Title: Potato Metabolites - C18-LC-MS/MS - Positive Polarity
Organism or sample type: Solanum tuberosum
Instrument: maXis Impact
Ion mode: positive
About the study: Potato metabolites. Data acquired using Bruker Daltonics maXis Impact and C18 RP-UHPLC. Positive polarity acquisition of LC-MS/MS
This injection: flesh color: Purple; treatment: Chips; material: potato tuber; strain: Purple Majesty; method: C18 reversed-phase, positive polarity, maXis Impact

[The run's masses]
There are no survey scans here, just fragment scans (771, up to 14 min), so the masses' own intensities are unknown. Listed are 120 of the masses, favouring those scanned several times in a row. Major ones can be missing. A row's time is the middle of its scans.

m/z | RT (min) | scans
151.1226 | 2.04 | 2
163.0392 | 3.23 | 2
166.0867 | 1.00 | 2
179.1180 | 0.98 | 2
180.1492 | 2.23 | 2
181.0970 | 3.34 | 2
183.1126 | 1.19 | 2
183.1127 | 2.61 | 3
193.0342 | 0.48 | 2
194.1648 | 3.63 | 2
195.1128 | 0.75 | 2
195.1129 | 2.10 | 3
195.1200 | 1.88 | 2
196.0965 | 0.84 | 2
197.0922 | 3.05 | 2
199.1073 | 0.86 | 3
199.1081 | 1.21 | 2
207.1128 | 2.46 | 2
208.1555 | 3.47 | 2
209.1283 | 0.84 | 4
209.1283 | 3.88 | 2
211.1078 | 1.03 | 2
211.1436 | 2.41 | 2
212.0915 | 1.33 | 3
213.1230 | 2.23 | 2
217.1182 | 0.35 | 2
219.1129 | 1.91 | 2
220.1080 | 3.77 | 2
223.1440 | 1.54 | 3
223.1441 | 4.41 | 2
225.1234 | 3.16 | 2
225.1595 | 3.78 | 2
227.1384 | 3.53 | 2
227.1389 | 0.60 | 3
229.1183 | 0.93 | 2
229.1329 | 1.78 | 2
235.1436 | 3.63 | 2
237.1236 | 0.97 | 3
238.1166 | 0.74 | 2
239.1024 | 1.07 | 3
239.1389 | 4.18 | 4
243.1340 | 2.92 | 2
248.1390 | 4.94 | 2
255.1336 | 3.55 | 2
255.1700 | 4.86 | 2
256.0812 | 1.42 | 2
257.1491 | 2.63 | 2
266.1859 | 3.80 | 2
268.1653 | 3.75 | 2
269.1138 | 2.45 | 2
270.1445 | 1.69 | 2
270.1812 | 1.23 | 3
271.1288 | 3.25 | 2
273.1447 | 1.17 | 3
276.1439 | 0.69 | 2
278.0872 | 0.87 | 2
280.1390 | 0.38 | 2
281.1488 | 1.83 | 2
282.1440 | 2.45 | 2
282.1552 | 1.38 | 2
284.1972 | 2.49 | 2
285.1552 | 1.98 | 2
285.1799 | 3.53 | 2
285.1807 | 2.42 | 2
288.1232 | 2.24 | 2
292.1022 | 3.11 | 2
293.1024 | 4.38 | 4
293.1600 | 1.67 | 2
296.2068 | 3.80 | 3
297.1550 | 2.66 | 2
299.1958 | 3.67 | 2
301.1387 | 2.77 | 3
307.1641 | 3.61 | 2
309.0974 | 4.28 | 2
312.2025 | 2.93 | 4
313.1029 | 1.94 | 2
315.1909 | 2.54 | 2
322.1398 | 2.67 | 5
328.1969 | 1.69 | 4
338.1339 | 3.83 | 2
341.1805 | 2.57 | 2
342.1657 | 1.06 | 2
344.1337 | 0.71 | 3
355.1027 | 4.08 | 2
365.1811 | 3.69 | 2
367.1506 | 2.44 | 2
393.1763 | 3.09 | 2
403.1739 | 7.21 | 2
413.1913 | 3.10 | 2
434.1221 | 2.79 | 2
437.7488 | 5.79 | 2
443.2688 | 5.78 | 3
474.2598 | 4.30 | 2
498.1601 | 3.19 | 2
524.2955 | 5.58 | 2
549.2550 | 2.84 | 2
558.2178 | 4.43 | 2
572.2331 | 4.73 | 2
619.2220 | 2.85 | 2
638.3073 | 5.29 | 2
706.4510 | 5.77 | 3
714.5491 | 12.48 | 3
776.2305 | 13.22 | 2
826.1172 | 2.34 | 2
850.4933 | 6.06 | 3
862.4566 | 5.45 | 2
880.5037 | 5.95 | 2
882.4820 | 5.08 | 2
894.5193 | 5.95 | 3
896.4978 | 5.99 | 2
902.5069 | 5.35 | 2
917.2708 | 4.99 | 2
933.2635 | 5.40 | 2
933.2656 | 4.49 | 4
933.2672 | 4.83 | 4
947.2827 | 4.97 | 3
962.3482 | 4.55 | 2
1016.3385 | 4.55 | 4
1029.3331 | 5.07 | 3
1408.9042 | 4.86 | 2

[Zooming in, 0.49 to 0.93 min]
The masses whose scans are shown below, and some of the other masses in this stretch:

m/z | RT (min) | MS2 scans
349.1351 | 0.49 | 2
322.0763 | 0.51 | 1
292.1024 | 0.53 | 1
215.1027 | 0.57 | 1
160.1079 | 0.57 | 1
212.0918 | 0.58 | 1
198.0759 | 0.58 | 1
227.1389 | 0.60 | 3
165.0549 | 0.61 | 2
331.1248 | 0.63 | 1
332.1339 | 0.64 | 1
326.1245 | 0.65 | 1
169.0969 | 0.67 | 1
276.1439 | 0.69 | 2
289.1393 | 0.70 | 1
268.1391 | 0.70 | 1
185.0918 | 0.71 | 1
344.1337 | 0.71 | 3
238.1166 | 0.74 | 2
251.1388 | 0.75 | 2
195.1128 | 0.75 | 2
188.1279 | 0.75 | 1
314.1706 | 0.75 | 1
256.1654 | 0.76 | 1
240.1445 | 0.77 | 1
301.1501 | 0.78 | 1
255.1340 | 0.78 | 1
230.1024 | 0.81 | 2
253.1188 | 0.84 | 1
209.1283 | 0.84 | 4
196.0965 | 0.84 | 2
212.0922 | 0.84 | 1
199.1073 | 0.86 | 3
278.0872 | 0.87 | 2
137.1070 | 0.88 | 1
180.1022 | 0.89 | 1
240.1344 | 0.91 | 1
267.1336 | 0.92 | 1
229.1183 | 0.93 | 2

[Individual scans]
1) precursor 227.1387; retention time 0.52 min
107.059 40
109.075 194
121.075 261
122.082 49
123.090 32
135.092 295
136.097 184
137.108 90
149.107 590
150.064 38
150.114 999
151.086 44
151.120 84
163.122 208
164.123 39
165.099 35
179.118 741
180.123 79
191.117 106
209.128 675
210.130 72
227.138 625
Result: Peaks explained: 209.128 C11H17N2O2+, 179.118 C10H15N2O+, 163.122 C10H15N2+, 149.107 C9H13N2+, 135.092 C8H11N2+, 121.075 C7H9N2+. Ion C11H19N2O3+, likely [M+H]+ of C11H18N2O3; structure open.

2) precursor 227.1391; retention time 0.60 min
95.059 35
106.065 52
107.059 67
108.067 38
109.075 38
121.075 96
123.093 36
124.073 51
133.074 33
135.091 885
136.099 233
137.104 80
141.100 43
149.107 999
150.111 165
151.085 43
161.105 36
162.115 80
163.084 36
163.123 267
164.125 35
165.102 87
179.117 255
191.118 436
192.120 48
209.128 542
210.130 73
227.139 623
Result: Assigned product ions: 149.107 C9H13N2+, 135.091 C8H11N2+. Ion C11H19N2O3+, likely [M+H]+ of C11H18N2O3; structure open.

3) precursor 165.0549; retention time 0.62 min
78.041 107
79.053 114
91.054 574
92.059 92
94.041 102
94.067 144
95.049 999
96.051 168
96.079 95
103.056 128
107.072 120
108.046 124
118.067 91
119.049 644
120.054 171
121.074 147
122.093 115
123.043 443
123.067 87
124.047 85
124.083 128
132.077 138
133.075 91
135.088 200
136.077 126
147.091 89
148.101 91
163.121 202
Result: Assigned product ions: 123.043 C7H7O2+, 119.049 C8H7O+, 95.049 C6H7O+, 91.054 C7H7+, 79.053 C6H7+. Ion formula C9H9O3+; adduct and structure open.

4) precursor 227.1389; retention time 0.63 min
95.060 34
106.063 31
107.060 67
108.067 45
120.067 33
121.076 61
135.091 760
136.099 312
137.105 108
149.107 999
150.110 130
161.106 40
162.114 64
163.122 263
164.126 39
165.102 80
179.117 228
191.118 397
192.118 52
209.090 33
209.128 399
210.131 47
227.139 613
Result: Assigned ions: 209.128 C11H17N2O2+, 191.118 C11H15N2O+, 149.107 C9H13N2+, 135.091 C8H11N2+. Ion C11H19N2O3+, likely [M+H]+ of C11H18N2O3; structure open.

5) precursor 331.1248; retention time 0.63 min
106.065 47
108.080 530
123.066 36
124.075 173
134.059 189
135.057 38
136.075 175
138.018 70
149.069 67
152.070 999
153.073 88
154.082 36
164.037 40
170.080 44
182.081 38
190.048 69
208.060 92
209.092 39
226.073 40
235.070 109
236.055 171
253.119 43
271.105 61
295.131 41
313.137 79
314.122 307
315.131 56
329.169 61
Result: Best ion formula, uncertain: C12H19N4O7+. A better scan would help confirm this.

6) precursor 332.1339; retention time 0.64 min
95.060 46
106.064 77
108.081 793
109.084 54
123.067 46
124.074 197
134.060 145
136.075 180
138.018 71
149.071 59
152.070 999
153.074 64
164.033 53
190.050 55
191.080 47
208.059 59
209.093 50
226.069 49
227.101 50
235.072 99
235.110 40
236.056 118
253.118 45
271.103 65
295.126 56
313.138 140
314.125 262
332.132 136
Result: Fragment formulas: 314.125 C14H20NO7+, 152.070 C8H10NO2+, 136.075 C8H10NO+, 108.081 C7H10N+. Ion C14H22NO8+, likely [M+H]+ of C14H21NO8; structure open.
Ranked candidates for C14H21NO8 [M+H]+: Cc1ncc(COCC2OC(O)C(O)C(O)C2O)c(CO)c1O (0.07); Pyridoxine + O-Hex, Cc1ncc(COC2OC(CO)C(O)C(O)C2O)c(CO)c1O (0.04); something else (0.89)

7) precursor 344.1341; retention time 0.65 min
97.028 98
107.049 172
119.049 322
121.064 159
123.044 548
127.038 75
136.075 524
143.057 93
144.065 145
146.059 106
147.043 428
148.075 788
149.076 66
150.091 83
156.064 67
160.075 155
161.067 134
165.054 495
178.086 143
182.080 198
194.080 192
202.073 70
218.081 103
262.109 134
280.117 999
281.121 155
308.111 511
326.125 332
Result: Ion formula C15H22NO8+; adduct and structure open. Class: Carboxylic acids and derivatives.

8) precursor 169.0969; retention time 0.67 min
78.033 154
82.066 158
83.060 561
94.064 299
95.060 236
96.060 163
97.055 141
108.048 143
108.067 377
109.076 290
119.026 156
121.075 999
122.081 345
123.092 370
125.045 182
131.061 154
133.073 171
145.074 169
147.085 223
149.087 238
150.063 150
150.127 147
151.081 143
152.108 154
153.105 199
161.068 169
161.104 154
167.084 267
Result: Fragments: 123.092 C7H11N2+, 121.075 C7H9N2+, 109.076 C6H9N2+, 83.060 C4H7N2+. Ion C8H13N2O2+, likely [M+H]+ of C8H12N2O2; structure open. Much of the strong signal is not assigned to this ion.

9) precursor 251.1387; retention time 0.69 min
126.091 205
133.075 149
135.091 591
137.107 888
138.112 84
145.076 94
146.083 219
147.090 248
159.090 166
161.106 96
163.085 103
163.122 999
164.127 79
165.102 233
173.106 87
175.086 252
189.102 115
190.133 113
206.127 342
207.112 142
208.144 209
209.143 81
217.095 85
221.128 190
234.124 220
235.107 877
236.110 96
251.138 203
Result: Assigned product ions: 235.107 C12H15N2O3+, 175.086 C10H11N2O+, 165.102 C9H13N2O+, 163.122 C10H15N2+, 137.107 C8H13N2+, 135.091 C8H11N2+. Best ion formula, uncertain: C13H19N2O3+.

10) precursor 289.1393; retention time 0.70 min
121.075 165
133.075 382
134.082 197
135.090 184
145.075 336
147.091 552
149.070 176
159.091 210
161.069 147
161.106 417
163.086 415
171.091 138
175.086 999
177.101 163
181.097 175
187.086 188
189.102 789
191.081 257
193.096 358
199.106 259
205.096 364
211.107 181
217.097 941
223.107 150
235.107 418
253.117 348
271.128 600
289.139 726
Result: Fragment formulas: 217.097 C12H13N2O2+, 189.102 C11H13N2O+, 175.086 C10H11N2O+. Ion C12H21N2O6+, likely [M+H]+ of C12H20N2O6; structure open. Class: Diazines.
Ranked candidates for C12H20N2O6 [M+H]+: 4-[6-(2,3,4-trihydroxybutyl)pyrazin-2-yl]butane-1,2,3-triol, OCC(O)C(O)Cc1cncc(CC(O)C(O)CO)n1 (0.09); 4-[5-(2,3,4-trihydroxybutyl)pyrazin-2-yl]butane-1,2,3-triol, OCC(O)C(O)Cc1cnc(CC(O)C(O)CO)cn1 (in silico) (0.06); something else (0.85)

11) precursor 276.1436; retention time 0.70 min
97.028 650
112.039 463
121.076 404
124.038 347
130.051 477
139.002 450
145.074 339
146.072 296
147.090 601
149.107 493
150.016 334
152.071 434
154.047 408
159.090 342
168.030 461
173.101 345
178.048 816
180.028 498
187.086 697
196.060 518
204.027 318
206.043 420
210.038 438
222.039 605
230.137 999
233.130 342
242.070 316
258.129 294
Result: Best ion formula, uncertain: C12H22NO6+. A better scan would help confirm this.

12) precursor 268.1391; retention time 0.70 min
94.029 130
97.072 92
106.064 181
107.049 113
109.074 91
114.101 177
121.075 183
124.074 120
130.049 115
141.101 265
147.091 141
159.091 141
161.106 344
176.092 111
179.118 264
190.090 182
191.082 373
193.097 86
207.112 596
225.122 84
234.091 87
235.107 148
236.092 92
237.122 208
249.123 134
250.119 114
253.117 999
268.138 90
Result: Best ion formula, uncertain: C11H18N5O3+. A better scan would help confirm this.

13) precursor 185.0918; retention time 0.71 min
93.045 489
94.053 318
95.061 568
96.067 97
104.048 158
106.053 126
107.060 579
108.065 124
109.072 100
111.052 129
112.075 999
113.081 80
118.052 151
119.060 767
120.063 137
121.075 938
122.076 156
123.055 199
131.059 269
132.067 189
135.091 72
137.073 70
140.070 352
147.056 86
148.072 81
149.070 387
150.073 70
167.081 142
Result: Fragment formulas: 121.075 C7H9N2+, 119.060 C7H7N2+, 112.075 C6H10NO+, 107.060 C6H7N2+, 95.061 C5H7N2+, 93.045 C5H5N2+. Ion C8H13N2O3+, likely [M+H]+ of C8H12N2O3; structure open. Class: Diazines.
Ranked candidates for C8H12N2O3 [M+H]+: 4-pyrazin-2-ylbutane-1,2,3-triol, OCC(O)C(O)Cc1cnccn1 (0.49); 3-[3-(hydroxymethyl)pyrazin-2-yl]propane-1,2-diol, OCc1nccnc1CC(O)CO (0.04); something else (0.47)

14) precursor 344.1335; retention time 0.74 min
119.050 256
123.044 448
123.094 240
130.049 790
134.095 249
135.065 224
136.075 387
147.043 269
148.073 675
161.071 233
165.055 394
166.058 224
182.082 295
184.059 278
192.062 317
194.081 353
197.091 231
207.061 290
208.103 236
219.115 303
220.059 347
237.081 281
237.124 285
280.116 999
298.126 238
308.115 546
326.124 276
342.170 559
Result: Assigned ions: 280.116 C14H18NO5+, 130.049 C5H8NO3+, 123.044 C7H7O2+. Best ion formula, uncertain: C15H22NO8+.

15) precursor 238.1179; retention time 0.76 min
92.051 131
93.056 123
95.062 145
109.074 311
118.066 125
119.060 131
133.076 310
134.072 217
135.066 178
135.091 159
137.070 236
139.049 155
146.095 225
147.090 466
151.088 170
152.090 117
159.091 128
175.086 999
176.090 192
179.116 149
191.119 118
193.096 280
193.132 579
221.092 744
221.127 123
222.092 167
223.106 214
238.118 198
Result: Neutral losses: NH3 to 221.092, CH3NO to 193.096, C5H7NO3 to 109.074. By mass alone: 133.076 C8H9N2+, 118.066 C8H8N+.

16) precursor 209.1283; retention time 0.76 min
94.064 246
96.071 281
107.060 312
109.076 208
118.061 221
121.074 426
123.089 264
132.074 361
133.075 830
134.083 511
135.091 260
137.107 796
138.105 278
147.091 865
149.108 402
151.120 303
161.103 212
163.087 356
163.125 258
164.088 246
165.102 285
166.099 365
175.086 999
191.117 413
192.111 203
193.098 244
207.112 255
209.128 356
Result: Fragment formulas: 175.086 C10H11N2O+, 147.091 C9H11N2+. Ion formula C11H17N2O2+; adduct and structure open.

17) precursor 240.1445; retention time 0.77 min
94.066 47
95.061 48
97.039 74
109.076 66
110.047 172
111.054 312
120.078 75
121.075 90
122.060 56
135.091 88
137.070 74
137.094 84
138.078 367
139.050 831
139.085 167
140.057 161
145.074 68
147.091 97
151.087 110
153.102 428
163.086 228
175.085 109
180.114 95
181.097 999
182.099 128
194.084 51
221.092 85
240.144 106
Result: By mass alone: 139.050 C6H7N2O2+, 109.076 C6H9N2+.

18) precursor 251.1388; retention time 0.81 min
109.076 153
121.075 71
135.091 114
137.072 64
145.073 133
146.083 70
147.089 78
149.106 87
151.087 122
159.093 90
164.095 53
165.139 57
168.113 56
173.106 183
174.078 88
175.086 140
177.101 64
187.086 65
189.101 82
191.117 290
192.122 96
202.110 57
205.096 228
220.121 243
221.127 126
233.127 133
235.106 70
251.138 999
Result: Assigned product ions: 205.096 C11H13N2O2+, 191.117 C11H15N2O+, 173.106 C11H13N2+, 109.076 C6H9N2+. Ion C13H19N2O3+, likely [M+H]+ of C13H18N2O3; structure open.

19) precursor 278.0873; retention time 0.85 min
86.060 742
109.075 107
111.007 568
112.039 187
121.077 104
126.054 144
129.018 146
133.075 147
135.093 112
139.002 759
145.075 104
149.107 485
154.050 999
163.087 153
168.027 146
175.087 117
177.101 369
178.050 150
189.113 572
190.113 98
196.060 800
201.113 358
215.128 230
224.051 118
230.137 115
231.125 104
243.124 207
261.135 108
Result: Fragments: 196.060 C9H10NO4+, 154.050 C7H8NO3+. Ion C10H16NO8+, likely [M+H]+ of C10H15NO8; structure open. Class: Carboxylic acids and derivatives.

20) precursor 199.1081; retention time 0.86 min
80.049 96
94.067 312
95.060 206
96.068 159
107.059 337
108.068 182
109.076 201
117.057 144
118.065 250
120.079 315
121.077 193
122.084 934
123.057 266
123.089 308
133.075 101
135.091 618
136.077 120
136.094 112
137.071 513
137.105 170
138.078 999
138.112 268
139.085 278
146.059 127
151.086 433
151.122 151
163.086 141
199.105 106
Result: Assigned product ions: 151.086 C8H11N2O+, 137.071 C7H9N2O+, 135.091 C8H11N2+. Ion C9H15N2O3+, likely [M+H]+ of C9H14N2O3; structure open.

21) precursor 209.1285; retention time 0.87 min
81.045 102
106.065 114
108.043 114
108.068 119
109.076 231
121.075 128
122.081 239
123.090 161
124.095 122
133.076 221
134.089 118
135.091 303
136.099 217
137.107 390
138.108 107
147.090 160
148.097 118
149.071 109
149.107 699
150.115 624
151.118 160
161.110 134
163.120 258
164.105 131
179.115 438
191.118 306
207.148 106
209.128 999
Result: Fragment formulas: 191.118 C11H15N2O+, 149.107 C9H13N2+, 137.107 C8H13N2+, 135.091 C8H11N2+, 133.076 C8H9N2+, 109.076 C6H9N2+. Ion formula C11H17N2O2+; adduct and structure open.

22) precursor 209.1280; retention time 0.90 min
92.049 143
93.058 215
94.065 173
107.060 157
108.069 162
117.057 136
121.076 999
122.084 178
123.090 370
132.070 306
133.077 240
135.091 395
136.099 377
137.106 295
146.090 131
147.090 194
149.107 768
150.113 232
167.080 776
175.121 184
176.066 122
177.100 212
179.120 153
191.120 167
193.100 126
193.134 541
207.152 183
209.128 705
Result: Assigned product ions: 167.080 C8H11N2O2+, 121.076 C7H9N2+. Ion formula C11H17N2O2+; adduct and structure open.

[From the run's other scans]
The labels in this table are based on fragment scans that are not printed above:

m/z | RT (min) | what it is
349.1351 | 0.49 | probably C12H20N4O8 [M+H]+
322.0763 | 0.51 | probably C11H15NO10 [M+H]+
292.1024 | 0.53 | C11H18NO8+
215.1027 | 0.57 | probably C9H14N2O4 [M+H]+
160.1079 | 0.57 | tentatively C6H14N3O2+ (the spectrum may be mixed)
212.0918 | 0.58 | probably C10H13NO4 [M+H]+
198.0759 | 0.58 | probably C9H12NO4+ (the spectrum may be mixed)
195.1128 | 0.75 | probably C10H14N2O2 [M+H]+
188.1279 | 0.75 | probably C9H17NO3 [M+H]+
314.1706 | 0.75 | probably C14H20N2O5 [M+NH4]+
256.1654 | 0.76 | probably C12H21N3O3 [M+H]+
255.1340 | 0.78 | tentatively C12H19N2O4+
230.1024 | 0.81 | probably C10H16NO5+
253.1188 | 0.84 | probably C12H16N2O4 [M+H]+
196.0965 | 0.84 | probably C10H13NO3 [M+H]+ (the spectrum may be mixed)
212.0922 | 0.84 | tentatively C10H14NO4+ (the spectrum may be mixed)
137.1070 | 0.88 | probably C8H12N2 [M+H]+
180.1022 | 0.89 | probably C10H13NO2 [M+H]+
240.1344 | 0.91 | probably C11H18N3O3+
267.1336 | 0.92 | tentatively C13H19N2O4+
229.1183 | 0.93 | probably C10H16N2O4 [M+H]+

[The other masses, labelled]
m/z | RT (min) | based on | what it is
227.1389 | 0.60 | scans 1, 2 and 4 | probably C11H18N2O3 [M+H]+
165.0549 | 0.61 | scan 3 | C9H9O3+
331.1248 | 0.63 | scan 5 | tentatively C12H19N4O7+
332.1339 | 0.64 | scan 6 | probably C14H21NO8 [M+H]+
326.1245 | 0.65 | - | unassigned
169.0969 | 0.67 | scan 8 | probably C8H12N2O2 [M+H]+ (the spectrum may be mixed)
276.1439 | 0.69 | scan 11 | tentatively C12H22NO6+
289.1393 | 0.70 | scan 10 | probably C12H20N2O6 [M+H]+
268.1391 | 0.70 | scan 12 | tentatively C11H18N5O3+
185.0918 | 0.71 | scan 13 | probably C8H12N2O3 [M+H]+
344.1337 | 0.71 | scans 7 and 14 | C15H22NO8+
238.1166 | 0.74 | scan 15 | unassigned
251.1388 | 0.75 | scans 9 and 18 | probably C13H18N2O3 [M+H]+
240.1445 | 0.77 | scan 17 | unassigned
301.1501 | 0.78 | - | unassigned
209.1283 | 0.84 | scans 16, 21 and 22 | C11H17N2O2+
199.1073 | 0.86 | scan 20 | probably C9H14N2O3 [M+H]+
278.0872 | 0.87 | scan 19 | probably C10H15NO8 [M+H]+